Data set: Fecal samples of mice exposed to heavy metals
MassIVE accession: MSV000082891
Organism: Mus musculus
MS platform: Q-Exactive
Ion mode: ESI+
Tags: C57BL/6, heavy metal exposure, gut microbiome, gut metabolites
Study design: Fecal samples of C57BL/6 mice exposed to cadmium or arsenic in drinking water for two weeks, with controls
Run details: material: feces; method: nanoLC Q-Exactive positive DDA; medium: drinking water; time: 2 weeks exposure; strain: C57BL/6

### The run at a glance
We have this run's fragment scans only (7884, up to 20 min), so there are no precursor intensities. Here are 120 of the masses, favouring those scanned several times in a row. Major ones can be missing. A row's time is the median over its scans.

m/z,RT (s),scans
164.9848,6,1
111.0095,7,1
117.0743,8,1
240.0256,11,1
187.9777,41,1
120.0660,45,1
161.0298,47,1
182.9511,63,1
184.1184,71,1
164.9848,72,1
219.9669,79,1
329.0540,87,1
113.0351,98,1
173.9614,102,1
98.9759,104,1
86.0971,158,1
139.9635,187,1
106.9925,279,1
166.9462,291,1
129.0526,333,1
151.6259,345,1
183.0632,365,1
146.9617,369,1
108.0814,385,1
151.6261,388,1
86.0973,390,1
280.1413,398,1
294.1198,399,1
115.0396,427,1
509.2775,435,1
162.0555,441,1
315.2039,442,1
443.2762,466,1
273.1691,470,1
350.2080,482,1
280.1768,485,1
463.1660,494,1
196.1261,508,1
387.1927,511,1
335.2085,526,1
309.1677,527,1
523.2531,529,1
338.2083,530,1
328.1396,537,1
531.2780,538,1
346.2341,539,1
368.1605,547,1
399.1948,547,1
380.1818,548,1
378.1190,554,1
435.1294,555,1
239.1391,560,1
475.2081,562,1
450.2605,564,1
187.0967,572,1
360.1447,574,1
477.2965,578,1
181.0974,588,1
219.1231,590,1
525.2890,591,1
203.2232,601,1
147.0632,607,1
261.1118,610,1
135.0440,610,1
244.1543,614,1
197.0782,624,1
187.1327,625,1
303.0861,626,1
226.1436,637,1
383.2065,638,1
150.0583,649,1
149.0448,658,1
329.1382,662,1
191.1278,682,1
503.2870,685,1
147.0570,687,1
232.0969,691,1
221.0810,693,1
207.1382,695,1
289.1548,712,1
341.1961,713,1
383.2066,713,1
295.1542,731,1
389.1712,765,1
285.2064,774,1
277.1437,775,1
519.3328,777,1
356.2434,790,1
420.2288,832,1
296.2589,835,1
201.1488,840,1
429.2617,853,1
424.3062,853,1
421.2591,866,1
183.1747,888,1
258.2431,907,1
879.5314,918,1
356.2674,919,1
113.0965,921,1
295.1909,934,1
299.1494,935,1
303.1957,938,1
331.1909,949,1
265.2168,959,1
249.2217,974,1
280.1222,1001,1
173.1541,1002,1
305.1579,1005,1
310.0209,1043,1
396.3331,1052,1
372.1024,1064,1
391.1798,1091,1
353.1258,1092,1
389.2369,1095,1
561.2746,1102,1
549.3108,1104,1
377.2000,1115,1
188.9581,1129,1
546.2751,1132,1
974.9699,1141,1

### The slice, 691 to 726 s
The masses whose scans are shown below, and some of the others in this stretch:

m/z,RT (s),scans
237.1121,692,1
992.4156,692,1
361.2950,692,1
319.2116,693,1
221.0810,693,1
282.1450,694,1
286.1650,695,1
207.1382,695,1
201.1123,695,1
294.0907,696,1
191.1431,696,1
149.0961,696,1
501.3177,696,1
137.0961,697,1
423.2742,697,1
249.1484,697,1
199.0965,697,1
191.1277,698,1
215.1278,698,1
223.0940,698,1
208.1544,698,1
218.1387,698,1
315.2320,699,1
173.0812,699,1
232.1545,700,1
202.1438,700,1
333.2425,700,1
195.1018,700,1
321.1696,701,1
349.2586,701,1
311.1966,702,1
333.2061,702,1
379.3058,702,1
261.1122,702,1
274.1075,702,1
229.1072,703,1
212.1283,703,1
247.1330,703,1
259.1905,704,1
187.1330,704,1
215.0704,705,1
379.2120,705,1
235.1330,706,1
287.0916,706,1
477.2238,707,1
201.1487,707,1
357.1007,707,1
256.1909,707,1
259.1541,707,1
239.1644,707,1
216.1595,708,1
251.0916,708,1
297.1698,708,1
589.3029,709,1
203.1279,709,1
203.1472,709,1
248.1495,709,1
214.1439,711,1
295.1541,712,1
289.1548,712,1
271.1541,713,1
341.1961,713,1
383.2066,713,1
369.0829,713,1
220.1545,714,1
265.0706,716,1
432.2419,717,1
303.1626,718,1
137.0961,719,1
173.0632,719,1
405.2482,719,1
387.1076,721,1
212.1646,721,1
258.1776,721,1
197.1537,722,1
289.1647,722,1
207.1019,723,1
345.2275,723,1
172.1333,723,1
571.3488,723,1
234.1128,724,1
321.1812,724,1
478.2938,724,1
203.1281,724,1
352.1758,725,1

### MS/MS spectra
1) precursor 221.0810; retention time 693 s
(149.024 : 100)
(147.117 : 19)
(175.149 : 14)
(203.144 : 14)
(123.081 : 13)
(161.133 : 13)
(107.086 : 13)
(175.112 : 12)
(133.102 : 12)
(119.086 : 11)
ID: The ion is C12H13O4+. (p = 0.98).
Fragment ions: 107.086: C8H11+; 119.086: C9H11+; 123.081: C8H11O+ (loss of C4H2O3); 133.102: C10H13+ (loss of C2O4); 149.024: C8H5O3+ (loss of C4H8O)

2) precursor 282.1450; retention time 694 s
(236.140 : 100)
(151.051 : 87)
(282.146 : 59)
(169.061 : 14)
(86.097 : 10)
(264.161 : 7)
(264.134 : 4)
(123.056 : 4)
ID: Likely formula C13H19N3O4 ([M+H]+, ion C13H20N3O4+). (p = 0.97). Class: Carboxylic acids and derivatives.
Candidates for C13H19N3O4 [M+H]+, with the chance of each: CCC(C)C(NC(=O)c1cc(N)cc(N)c1O)C(=O)O (in silico) 12%; none of these 88%
Fragment ions: 86.097: C5H12N+; 151.051: C7H7N2O2+; 169.061: C7H9N2O3+; 236.140: C12H18N3O2+ (loss of CH2O2); 282.146: precursor

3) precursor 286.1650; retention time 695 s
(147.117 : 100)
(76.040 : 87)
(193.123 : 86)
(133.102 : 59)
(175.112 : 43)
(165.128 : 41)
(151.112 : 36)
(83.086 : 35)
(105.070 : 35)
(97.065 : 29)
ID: Likely formula C14H23NO5 ([M+H]+, ion C14H24NO5+). (p = 0.80). Class: Carboxylic acids and derivatives.
Fragment ions: 76.040: C2H6NO2+; 83.086: C6H11+; 97.065: C6H9O+; 105.070: C8H9+; 133.102: C10H13+; 147.117: C11H15+; 151.112: C10H15O+; 165.128: C11H17O+; 175.112: C12H15O+; 193.123: C12H17O2+ (loss of C2H7NO3)

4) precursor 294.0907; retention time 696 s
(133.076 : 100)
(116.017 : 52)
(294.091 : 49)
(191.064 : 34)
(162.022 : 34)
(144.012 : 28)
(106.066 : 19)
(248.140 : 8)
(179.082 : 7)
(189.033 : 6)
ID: Ion C13H16N3O3S+; neutral C13H15N3O3S, RDBE 8; structure open.
Fragment ions: 106.066: C7H8N+; 116.017: C4H6NOS+; 133.076: C8H9N2+; 144.012: C5H6NO2S+; 162.022: C5H8NO3S+; 179.082: C9H11N2O2+; 189.033: C6H9N2O3S+; 191.064: C10H11N2S+; 294.091: precursor

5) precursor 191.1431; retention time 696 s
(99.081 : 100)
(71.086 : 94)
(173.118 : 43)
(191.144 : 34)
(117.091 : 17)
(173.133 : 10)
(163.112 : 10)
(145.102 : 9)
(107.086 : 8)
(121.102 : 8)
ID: The ion is C13H19O+. (p = 0.97).
Fragment ions: 71.086: C5H11+; 99.081: C6H11O+ (loss of C7H8); 107.086: C8H11+ (loss of C5H8O); 121.102: C9H13+ (loss of C4H6O); 145.102: C11H13+ (loss of C2H6O); 163.112: C11H15O+ (loss of C2H4); 173.133: C13H17+ (loss of H2O); 191.144: precursor

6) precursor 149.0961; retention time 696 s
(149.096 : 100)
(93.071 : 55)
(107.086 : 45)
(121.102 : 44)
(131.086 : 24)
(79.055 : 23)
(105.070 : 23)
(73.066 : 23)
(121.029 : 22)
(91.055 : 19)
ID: The ion is C10H13O+. (p = 1.00).
Fragment ions: 73.066: C4H9O+ (loss of C6H4); 79.055: C6H7+ (loss of C4H6O); 91.055: C7H7+ (loss of C3H6O); 93.071: C7H9+ (loss of C3H4O); 105.070: C8H9+ (loss of C2H4O); 107.086: C8H11+ (loss of C2H2O); 121.102: C9H13+ (loss of CO); 131.086: C10H11+ (loss of H2O); 149.096: precursor

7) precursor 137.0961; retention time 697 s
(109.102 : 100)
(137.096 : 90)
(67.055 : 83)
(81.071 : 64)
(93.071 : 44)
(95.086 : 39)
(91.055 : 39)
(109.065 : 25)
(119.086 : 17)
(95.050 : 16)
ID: The ion is C9H13O+. (p = 1.00).
Fragment ions: 67.055: C5H7+ (loss of C4H6O); 81.071: C6H9+ (loss of C3H4O); 91.055: C7H7+ (loss of C2H6O); 93.071: C7H9+ (loss of C2H4O); 95.050: C6H7O+ (loss of C3H6); 95.086: C7H11+ (loss of C2H2O); 109.065: C7H9O+ (loss of C2H4); 109.102: C8H13+ (loss of CO); 119.086: C9H11+ (loss of H2O); 137.096: precursor

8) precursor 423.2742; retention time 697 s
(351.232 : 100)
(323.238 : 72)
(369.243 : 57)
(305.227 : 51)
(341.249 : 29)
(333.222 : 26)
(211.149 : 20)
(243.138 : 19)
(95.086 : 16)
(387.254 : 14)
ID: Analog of 3a-7,12-diketo-cholanic-acid (CC(CCC(=O)O)C1CCC2C3C(=O)CC4CC(O)CCC4(C)C3CC(=O)C12C); mass difference +18.0106, +H2O. That gives C24H39O6+. Most simply water added: a hydrated form, or a less dehydrated ion of the same compound, position undetermined. The formula is firmer than the structure.
Fragment ions: 95.086: C7H11+; 211.149: C16H19+; 305.227: C23H29+; 323.238: C23H31O+; 333.222: C24H29O+; 341.249: C23H33O2+; 351.232: C24H31O2+; 369.243: C24H33O3+ (loss of 3 H2O); 387.254: C24H35O4+ (loss of 2 H2O)

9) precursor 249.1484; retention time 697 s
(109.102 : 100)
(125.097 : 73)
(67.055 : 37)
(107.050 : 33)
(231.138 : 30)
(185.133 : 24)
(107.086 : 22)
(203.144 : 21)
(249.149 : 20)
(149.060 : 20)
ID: The ion is C15H21O3+. (p = 1.00).
Fragment ions: 67.055: C5H7+; 107.050: C7H7O+; 107.086: C8H11+; 109.102: C8H13+; 125.097: C8H13O+; 149.060: C9H9O2+; 185.133: C14H17+ (loss of CH2O2 + H2O); 203.144: C14H19O+ (loss of CH2O2); 231.138: C15H19O2+ (loss of H2O); 249.149: precursor

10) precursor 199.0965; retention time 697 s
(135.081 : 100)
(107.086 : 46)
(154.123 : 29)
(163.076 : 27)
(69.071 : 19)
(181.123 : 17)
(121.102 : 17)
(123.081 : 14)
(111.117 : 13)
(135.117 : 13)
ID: Likely formula C10H14O4 ([M+H]+, ion C10H15O4+). (p = 0.88).
Fragment ions: 69.071: C5H9+; 107.086: C8H11+ (loss of C2H4O4); 111.117: C8H15+ (loss of C2O4); 121.102: C9H13+ (loss of CH2O4); 123.081: C8H11O+ (loss of C2H4O3); 135.081: C9H11O+ (loss of CH2O2 + H2O); 163.076: C10H11O2+ (loss of 2 H2O)

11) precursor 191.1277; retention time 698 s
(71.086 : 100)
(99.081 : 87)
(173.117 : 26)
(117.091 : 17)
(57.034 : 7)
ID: Likely formula C9H18O4 ([M+H]+, ion C9H19O4+). (p = 0.99).
Candidates for C9H18O4 [M+H]+, with the chance of each: [(2R)-2,3-dihydroxypropyl] hexanoate, CCCCCC(=O)OCC(O)CO 49%; none of these 51%
Fragment ions: 57.034: C3H5O+; 71.086: C5H11+; 99.081: C6H11O+ (loss of C3H8O3); 117.091: C6H13O2+ (loss of C3H6O2); 173.117: C9H17O3+ (loss of H2O)

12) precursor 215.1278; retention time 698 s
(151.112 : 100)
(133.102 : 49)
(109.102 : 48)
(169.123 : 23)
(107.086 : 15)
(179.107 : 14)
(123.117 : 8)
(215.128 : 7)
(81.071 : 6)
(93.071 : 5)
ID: The ion is C11H19O4+. (p = 1.00).
Fragment ions: 81.071: C6H9+; 93.071: C7H9+; 107.086: C8H11+; 109.102: C8H13+; 123.117: C9H15+ (loss of C2H4O4); 133.102: C10H13+; 151.112: C10H15O+ (loss of CH2O2 + H2O); 169.123: C10H17O2+ (loss of CH2O2); 179.107: C11H15O2+ (loss of 2 H2O); 215.128: precursor

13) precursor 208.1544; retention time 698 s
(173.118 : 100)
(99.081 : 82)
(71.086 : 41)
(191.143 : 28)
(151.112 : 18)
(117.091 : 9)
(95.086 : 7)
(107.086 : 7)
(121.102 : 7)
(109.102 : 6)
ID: Elutes with scan 11, and together they fit one molecule, C9H18O4, as [M+H]+ there and [M+NH4]+ here. [M+NH4]+ of C9H18O4; best candidate, uncertain: [(2R)-2,3-dihydroxypropyl] hexanoate, CCCCCC(=O)OCC(O)CO. (p = 0.52). Class: Glycerolipids.
Candidates for C9H18O4 [M+NH4]+, with the chance of each: [(2R)-2,3-dihydroxypropyl] hexanoate, CCCCCC(=O)OCC(O)CO 52%; none of these 48%
Fragment ions: 71.086: C5H11+; 95.086: C7H11+; 99.081: C6H11O+; 107.086: C8H11+; 109.102: C8H13+; 117.091: C6H13O2+ (loss of C3H9NO2); 173.118: C9H17O3+ (loss of H2O + NH3)

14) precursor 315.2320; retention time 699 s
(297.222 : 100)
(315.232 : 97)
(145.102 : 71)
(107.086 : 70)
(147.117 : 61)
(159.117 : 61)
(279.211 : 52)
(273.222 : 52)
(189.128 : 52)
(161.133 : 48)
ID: The ion is C21H31O2+. (p = 1.00). Class: Steroids and steroid derivatives.
Fragment ions: 107.086: C8H11+; 145.102: C11H13+; 147.117: C11H15+; 159.117: C12H15+; 161.133: C12H17+; 189.128: C13H17O+; 273.222: C19H29O+ (loss of C2H2O); 279.211: C21H27+ (loss of 2 H2O); 297.222: C21H29O+ (loss of H2O); 315.232: precursor

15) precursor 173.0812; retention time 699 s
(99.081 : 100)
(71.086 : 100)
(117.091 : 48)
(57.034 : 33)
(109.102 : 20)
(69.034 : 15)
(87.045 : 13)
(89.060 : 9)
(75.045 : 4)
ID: The ion is C8H13O4+. (p = 0.99).
Fragment ions: 57.034: C3H5O+; 69.034: C4H5O+; 71.086: C5H11+; 87.045: C4H7O2+ (loss of C4H6O2); 89.060: C4H9O2+ (loss of C4H4O2); 99.081: C6H11O+ (loss of C2H2O3); 117.091: C6H13O2+ (loss of C2O2)

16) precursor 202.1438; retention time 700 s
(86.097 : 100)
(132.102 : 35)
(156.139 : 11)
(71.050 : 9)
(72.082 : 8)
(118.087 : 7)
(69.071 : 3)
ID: Likely formula C10H19NO3 ([M+H]+, ion C10H20NO3+). (p = 0.96). Class: Carboxylic acids and derivatives.
Fragment ions: 71.050: C4H7O+; 72.082: C4H10N+; 86.097: C5H12N+; 118.087: C5H12NO2+ (loss of C5H8O); 132.102: C6H14NO2+ (loss of C4H6O); 156.139: C9H18NO+ (loss of CH2O2)

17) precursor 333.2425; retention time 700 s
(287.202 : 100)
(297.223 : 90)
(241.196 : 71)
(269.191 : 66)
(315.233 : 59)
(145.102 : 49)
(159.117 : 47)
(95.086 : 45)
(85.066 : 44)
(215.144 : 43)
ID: The ion is C21H33O3+. (p = 1.00).
Candidates for C21H32O3 [M+H]+, with the chance of each: Alfaxalone, CC(=O)C1CCC2C3CCC4CC(O)CCC4(C)C3C(=O)CC12C 8%; 12-hydroxypregnane-3,20-dione, CC(=O)C1CCC2C3CCC4CC(=O)CCC4(C)C3CC(O)C12C 3%; none of these 89%
Fragment ions: 85.066: C5H9O+; 95.086: C7H11+; 145.102: C11H13+; 159.117: C12H15+; 215.144: C15H19O+; 241.196: C18H25+ (loss of C3H8O3); 269.191: C19H25O+; 287.202: C19H27O2+ (loss of C2H6O); 297.223: C21H29O+ (loss of 2 H2O); 315.233: C21H31O2+ (loss of H2O)

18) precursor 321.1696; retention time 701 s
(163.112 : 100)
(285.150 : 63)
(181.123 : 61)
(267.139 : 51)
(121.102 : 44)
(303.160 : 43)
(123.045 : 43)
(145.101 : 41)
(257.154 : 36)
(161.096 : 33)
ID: Ion C18H25O5+; neutral C18H24O5, RDBE 7; structure open.
Fragment ions: 121.102: C9H13+; 123.045: C7H7O2+; 145.101: C11H13+; 161.096: C11H13O+; 163.112: C11H15O+; 181.123: C11H17O2+; 257.154: C17H21O2+ (loss of CH2O2 + H2O); 267.139: C18H19O2+ (loss of 3 H2O); 285.150: C18H21O3+ (loss of 2 H2O); 303.160: C18H23O4+ (loss of H2O)

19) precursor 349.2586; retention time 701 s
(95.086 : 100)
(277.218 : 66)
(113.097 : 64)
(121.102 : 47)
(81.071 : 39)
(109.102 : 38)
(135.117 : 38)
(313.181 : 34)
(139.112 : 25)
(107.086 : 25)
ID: Likely formula C18H36O6 ([M+H]+, ion C18H37O6+). (p = 0.93). Class: Fatty Acyls.
Candidates for C18H36O6 [M+H]+, with the chance of each: 9,10,12,13-Tetrahydroxyoctadecanoic acid, CCCCCC(O)C(O)CC(O)C(O)CCCCCCCC(=O)O 19%; O=C(O)CCCCCCCC(O)CCC(O)C(O)CCCCCO (in silico) 5%; none of these 76%
Fragment ions: 81.071: C6H9+; 95.086: C7H11+; 107.086: C8H11+; 109.102: C8H13+; 113.097: C7H13O+; 121.102: C9H13+; 135.117: C10H15+; 139.112: C9H15O+; 277.218: C18H29O2+

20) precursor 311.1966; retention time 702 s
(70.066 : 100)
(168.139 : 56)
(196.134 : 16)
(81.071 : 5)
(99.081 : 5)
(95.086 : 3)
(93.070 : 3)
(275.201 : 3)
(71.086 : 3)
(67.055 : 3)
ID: Likely formula C16H26N2O4 ([M+H]+, ion C16H27N2O4+). (p = 0.96). Class: Carboxylic acids and derivatives.
Candidates for C16H26N2O4 [M+H]+, with the chance of each: CCCCCC(=O)N1CCCC1C(=O)N1CCCC1C(=O)O (in silico) 16%; none of these 84%
Fragment ions: 70.066: C4H8N+; 81.071: C6H9+; 99.081: C6H11O+; 168.139: C10H18NO+; 196.134: C11H18NO2+

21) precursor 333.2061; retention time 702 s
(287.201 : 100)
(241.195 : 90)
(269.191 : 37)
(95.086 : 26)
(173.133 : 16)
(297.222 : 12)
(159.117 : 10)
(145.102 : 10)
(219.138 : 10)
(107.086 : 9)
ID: The ion is C20H29O4+. (p = 1.00).
Fragment ions: 95.086: C7H11+; 107.086: C8H11+; 145.102: C11H13+; 159.117: C12H15+; 173.133: C13H17+; 219.138: C14H19O2+; 241.195: C18H25+ (loss of C2H4O4); 269.191: C19H25O+ (loss of CH2O2 + H2O); 287.201: C19H27O2+ (loss of CH2O2)

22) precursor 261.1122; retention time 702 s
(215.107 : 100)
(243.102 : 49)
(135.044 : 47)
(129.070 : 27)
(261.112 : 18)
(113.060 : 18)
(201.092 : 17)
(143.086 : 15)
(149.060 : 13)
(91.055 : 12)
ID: The ion is C15H17O4+. (p = 0.99).
Fragment ions: 91.055: C7H7+; 113.060: C6H9O2+; 129.070: C10H9+; 135.044: C8H7O2+; 143.086: C11H11+; 149.060: C9H9O2+; 201.092: C13H13O2+ (loss of C2H4O2); 215.107: C14H15O2+ (loss of CH2O2); 243.102: C15H15O3+ (loss of H2O); 261.112: precursor

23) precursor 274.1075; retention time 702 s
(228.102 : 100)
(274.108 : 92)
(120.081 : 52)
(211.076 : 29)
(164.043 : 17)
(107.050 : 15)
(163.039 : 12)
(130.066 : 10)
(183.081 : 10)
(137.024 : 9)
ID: Likely formula C15H15NO4 ([M+H]+, ion C15H16NO4+). (p = 0.76). Class: Carboxylic acids and derivatives.
Fragment ions: 107.050: C7H7O+; 120.081: C8H10N+; 130.066: C9H8N+; 137.024: C7H5O3+; 163.039: C9H7O3+; 183.081: C13H11O+ (loss of C2H5NO3); 211.076: C14H11O2+ (loss of CH5NO2); 228.102: C14H14NO2+ (loss of CH2O2); 274.108: precursor

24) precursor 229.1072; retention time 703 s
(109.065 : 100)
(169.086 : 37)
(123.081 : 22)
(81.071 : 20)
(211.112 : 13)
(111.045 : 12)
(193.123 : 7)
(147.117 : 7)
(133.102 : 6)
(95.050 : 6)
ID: Likely formula C11H16O5 ([M+H]+, ion C11H17O5+). (p = 0.90).
Fragment ions: 81.071: C6H9+; 95.050: C6H7O+; 109.065: C7H9O+; 111.045: C6H7O2+; 123.081: C8H11O+; 133.102: C10H13+ (loss of CH4O5); 169.086: C9H13O3+ (loss of C2H4O2)

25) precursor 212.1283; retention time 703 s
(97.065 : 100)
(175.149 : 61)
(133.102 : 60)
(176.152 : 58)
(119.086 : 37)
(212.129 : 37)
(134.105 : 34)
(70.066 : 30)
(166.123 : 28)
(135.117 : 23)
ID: Likely formula C11H17NO3 ([M+H]+, ion C11H18NO3+). (p = 0.95). Class: Carboxylic acids and derivatives.
Candidates for C11H17NO3 [M+H]+, with the chance of each: CCCC=CC(=O)N1CCCC1C(=O)O (in silico) 8%; 1-[(E)-4-methylpent-2-enoyl]pyrrolidine-2-carboxylic acid, CC(C)C=CC(=O)N1CCCC1C(=O)O 3%; none of these 89%
Fragment ions: 70.066: C4H8N+; 97.065: C6H9O+; 119.086: C9H11+ (loss of C2H7NO3); 133.102: C10H13+ (loss of CH5NO3); 135.117: C10H15+ (loss of CH3NO3); 166.123: C10H16NO+ (loss of CH2O2); 212.129: precursor

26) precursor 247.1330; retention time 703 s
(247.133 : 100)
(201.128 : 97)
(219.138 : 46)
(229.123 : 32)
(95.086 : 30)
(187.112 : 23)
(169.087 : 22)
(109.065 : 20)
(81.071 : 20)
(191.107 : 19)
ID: The ion is C15H19O3+. (p = 1.00).
Fragment ions: 81.071: C6H9+; 95.086: C7H11+; 109.065: C7H9O+; 169.087: C9H13O3+ (loss of C6H6); 187.112: C13H15O+ (loss of C2H4O2); 191.107: C12H15O2+ (loss of C3H4O); 201.128: C14H17O+ (loss of CH2O2); 219.138: C14H19O2+ (loss of CO); 229.123: C15H17O2+ (loss of H2O); 247.133: precursor

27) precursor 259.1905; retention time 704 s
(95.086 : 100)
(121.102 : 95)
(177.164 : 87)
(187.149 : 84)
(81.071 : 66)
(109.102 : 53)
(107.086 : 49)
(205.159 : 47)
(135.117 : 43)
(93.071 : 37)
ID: Likely formula C14H26O4 ([M+H]+, ion C14H27O4+). (p = 0.89).
Fragment ions: 81.071: C6H9+; 93.071: C7H9+; 95.086: C7H11+; 107.086: C8H11+; 109.102: C8H13+; 121.102: C9H13+; 135.117: C10H15+; 177.164: C13H21+; 187.149: C14H19+; 205.159: C14H21O+ (loss of 3 H2O)

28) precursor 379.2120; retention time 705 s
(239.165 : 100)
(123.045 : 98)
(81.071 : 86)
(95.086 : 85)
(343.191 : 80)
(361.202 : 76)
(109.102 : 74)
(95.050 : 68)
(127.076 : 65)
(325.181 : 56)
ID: C21H31O6+ fits the precursor's mass; [M+H]+ of C21H30O6. Structure not assigned.
Fragment ions: 81.071: C6H9+; 95.050: C6H7O+; 95.086: C7H11+; 109.102: C8H13+; 123.045: C7H7O2+; 127.076: C7H11O2+; 239.165: C14H23O3+; 325.181: C21H25O3+ (loss of 3 H2O); 343.191: C21H27O4+ (loss of 2 H2O); 361.202: C21H29O5+ (loss of H2O)

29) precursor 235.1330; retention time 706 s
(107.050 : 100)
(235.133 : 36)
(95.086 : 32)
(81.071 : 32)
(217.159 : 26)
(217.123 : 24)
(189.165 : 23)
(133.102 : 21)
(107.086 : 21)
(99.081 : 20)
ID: The ion is C14H19O3+. (p = 1.00).
Fragment ions: 81.071: C6H9+; 95.086: C7H11+; 99.081: C6H11O+; 107.050: C7H7O+; 107.086: C8H11+; 133.102: C10H13+; 217.123: C14H17O2+ (loss of H2O); 235.133: precursor

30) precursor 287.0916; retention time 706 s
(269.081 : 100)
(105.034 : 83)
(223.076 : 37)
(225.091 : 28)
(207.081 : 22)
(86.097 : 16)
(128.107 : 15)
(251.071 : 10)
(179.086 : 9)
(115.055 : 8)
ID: Formula only (level 4): C16H14O5, [M+H]+.
Fragment ions: 105.034: C7H5O+; 115.055: C9H7+; 179.086: C14H11+; 207.081: C15H11O+ (loss of CH4O4); 223.076: C15H11O2+ (loss of CH2O2 + H2O); 225.091: C15H13O2+ (loss of CH2O3); 251.071: C16H11O3+ (loss of 2 H2O); 269.081: C16H13O4+ (loss of H2O)

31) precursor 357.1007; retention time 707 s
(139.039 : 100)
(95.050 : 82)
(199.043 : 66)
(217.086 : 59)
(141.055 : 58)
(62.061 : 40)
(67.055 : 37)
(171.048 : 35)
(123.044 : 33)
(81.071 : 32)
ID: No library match. Candidate ion formulas, none certain: C18H18N2O4P+, score 0.28. By mass alone: 95.050 C6H7O+, 81.071 C6H9+, 67.055 C5H7+, 62.061 C2H8NO+.

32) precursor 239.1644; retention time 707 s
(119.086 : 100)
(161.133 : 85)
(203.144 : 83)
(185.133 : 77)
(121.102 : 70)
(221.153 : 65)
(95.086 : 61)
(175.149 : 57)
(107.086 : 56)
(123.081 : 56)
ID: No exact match. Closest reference: 5-hydroxyculmorin, CC1(C)C(O)CCC2(C)C3C(O)CC2(C)C(O)C31 ([M+H-H2O]+ 237.1849), shifted by +1.9793 (+O -CH2). Ion formula C14H23O3+. Treat the relationship as a lead only.
Fragment ions: 95.086: C7H11+; 107.086: C8H11+; 119.086: C9H11+; 121.102: C9H13+; 123.081: C8H11O+; 161.133: C12H17+ (loss of C2H6O3); 175.149: C13H19+ (loss of CH2O2 + H2O); 203.144: C14H19O+ (loss of 2 H2O)

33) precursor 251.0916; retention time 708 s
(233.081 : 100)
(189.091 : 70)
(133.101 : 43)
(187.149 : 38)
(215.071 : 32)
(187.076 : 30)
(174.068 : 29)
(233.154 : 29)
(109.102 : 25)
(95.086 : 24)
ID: Likely formula C13H14O5 ([M+H]+, ion C13H15O5+). (p = 0.96).
Fragment ions: 95.086: C7H11+; 133.101: C10H13+; 174.068: C11H10O2+•; 187.076: C12H11O2+ (loss of CH2O2 + H2O); 189.091: C12H13O2+ (loss of CH2O3); 215.071: C13H11O3+ (loss of 2 H2O); 233.081: C13H13O4+ (loss of H2O)

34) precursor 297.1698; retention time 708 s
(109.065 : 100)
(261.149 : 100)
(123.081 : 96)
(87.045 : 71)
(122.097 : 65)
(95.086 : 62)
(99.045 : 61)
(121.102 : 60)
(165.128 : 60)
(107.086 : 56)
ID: The ion is C16H25O5+. (p = 0.98).
Fragment ions: 87.045: C4H7O2+; 95.086: C7H11+; 99.045: C5H7O2+; 107.086: C8H11+; 109.065: C7H9O+; 121.102: C9H13+; 123.081: C8H11O+; 165.128: C11H17O+; 261.149: C16H21O3+ (loss of 2 H2O)

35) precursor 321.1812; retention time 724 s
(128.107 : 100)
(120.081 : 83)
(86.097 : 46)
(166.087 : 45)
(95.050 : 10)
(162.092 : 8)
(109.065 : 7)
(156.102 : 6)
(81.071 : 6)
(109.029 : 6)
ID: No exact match. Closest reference: Phe-C6:0, CCCCCC(=O)NC(Cc1ccccc1)C(=O)O ([M+H]+ 264.1594), shifted by +57.0215 (+C2H3NO). Ion C17H25N2O4+, neutral C17H24N2O4. The scaffold is a hypothesis.
Fragment ions: 81.071: C6H9+; 86.097: C5H12N+; 120.081: C8H10N+; 128.107: C7H14NO+; 156.102: C8H14NO2+; 162.092: C10H12NO+; 166.087: C9H12NO2+

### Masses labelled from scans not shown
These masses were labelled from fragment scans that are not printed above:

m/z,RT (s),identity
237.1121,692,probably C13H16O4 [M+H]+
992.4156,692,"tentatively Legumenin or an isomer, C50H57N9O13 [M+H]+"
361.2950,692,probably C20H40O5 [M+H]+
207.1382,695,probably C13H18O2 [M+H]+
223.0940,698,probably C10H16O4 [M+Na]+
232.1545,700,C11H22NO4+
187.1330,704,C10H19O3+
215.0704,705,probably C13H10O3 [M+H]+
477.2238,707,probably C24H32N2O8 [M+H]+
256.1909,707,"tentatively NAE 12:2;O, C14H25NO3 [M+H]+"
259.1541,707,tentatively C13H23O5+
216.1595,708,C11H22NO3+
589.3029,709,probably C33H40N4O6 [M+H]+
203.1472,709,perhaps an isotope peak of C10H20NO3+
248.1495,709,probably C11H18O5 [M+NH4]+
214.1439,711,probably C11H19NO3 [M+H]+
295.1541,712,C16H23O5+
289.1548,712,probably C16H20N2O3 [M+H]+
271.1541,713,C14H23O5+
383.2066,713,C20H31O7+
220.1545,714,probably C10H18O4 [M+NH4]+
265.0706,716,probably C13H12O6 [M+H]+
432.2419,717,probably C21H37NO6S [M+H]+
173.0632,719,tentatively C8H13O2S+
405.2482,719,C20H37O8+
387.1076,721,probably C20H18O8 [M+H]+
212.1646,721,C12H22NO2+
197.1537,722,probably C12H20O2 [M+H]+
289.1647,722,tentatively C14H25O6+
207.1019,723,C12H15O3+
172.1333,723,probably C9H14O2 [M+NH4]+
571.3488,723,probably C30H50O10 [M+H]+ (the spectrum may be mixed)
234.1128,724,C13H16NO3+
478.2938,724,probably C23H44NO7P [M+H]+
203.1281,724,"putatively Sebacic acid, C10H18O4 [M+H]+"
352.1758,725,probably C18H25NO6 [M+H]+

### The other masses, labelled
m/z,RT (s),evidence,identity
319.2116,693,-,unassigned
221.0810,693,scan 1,C12H13O4+
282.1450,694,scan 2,probably C13H19N3O4 [M+H]+
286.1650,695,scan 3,probably C14H23NO5 [M+H]+
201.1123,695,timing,probably [M+H]+ of the molecule that gives 223.0940 (C10H16O4)
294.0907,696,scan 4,C13H16N3O3S+
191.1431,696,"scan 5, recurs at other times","C13H19O+ (perhaps background, or a peak's tail)"
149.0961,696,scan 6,C10H13O+
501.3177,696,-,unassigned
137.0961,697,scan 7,C9H13O+
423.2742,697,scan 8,C24H39O6+
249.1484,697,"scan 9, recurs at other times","C15H21O3+ (perhaps background, or a peak's tail)"
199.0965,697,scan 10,probably C10H14O4 [M+H]+
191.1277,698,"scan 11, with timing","probably [M+H]+ of the molecule that gives 208.1544 (tentatively [(2R)-2,3-dihydroxypropyl] hexanoate)"
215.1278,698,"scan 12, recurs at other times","C11H19O4+ (perhaps background, or a peak's tail)"
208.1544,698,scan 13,"tentatively [(2R)-2,3-dihydroxypropyl] hexanoate, C9H18O4 [M+NH4]+"
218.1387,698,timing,probably [M+NH4]+ of the molecule that gives 223.0940 (C10H16O4)
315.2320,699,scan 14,C21H31O2+
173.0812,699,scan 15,C8H13O4+
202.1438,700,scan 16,probably C10H19NO3 [M+H]+
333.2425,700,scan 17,C21H33O3+
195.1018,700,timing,probably [M+H-NH3]+ of the molecule that gives 212.1283 (C11H17NO3)
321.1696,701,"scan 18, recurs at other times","C18H25O5+ (perhaps background, or a peak's tail)"
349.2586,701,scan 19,probably C18H36O6 [M+H]+
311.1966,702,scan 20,probably C16H26N2O4 [M+H]+
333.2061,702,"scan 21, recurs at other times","C20H29O4+ (perhaps background, or a peak's tail)"
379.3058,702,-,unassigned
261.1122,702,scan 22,C15H17O4+
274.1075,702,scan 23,probably C15H15NO4 [M+H]+
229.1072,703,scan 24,probably C11H16O5 [M+H]+
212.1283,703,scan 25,probably C11H17NO3 [M+H]+
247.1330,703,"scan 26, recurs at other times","C15H19O3+ (perhaps background, or a peak's tail)"
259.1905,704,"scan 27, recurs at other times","probably C14H26O4 [M+H]+ (perhaps background, or a peak's tail)"
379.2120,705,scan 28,probably C21H30O6 [M+H]+
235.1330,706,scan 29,C14H19O3+
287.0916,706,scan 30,probably C16H14O5 [M+H]+
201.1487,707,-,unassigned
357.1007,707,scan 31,unassigned
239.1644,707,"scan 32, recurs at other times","C14H23O3+ (perhaps background, or a peak's tail)"
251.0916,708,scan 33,probably C13H14O5 [M+H]+
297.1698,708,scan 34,C16H25O5+
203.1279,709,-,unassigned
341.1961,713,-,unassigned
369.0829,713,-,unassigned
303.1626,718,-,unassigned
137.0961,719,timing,probably [M+H-H2O]+ of the molecule that gives 172.1333 (C9H14O2)
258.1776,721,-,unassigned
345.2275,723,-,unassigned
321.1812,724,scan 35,probably C17H24N2O4 [M+H]+

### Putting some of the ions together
- At 698 s, 3 masses probably come from one molecule, C10H16O4: 223.0940 [M+Na]+, 201.1123 [M+H]+ and 218.1387 [M+NH4]+.
- At 698 s, 2 masses probably come from one molecule, tentatively [(2R)-2,3-dihydroxypropyl] hexanoate (C9H18O4): 208.1544 [M+NH4]+ and 191.1277 [M+H]+.
- At 703 s, 2 masses probably come from one molecule, C11H17NO3: 212.1283 [M+H]+ and 195.1018 [M+H-NH3]+.
- At 723 s, 2 masses probably come from one molecule, C9H14O2: 172.1333 [M+NH4]+ and 137.0961 [M+H-H2O]+.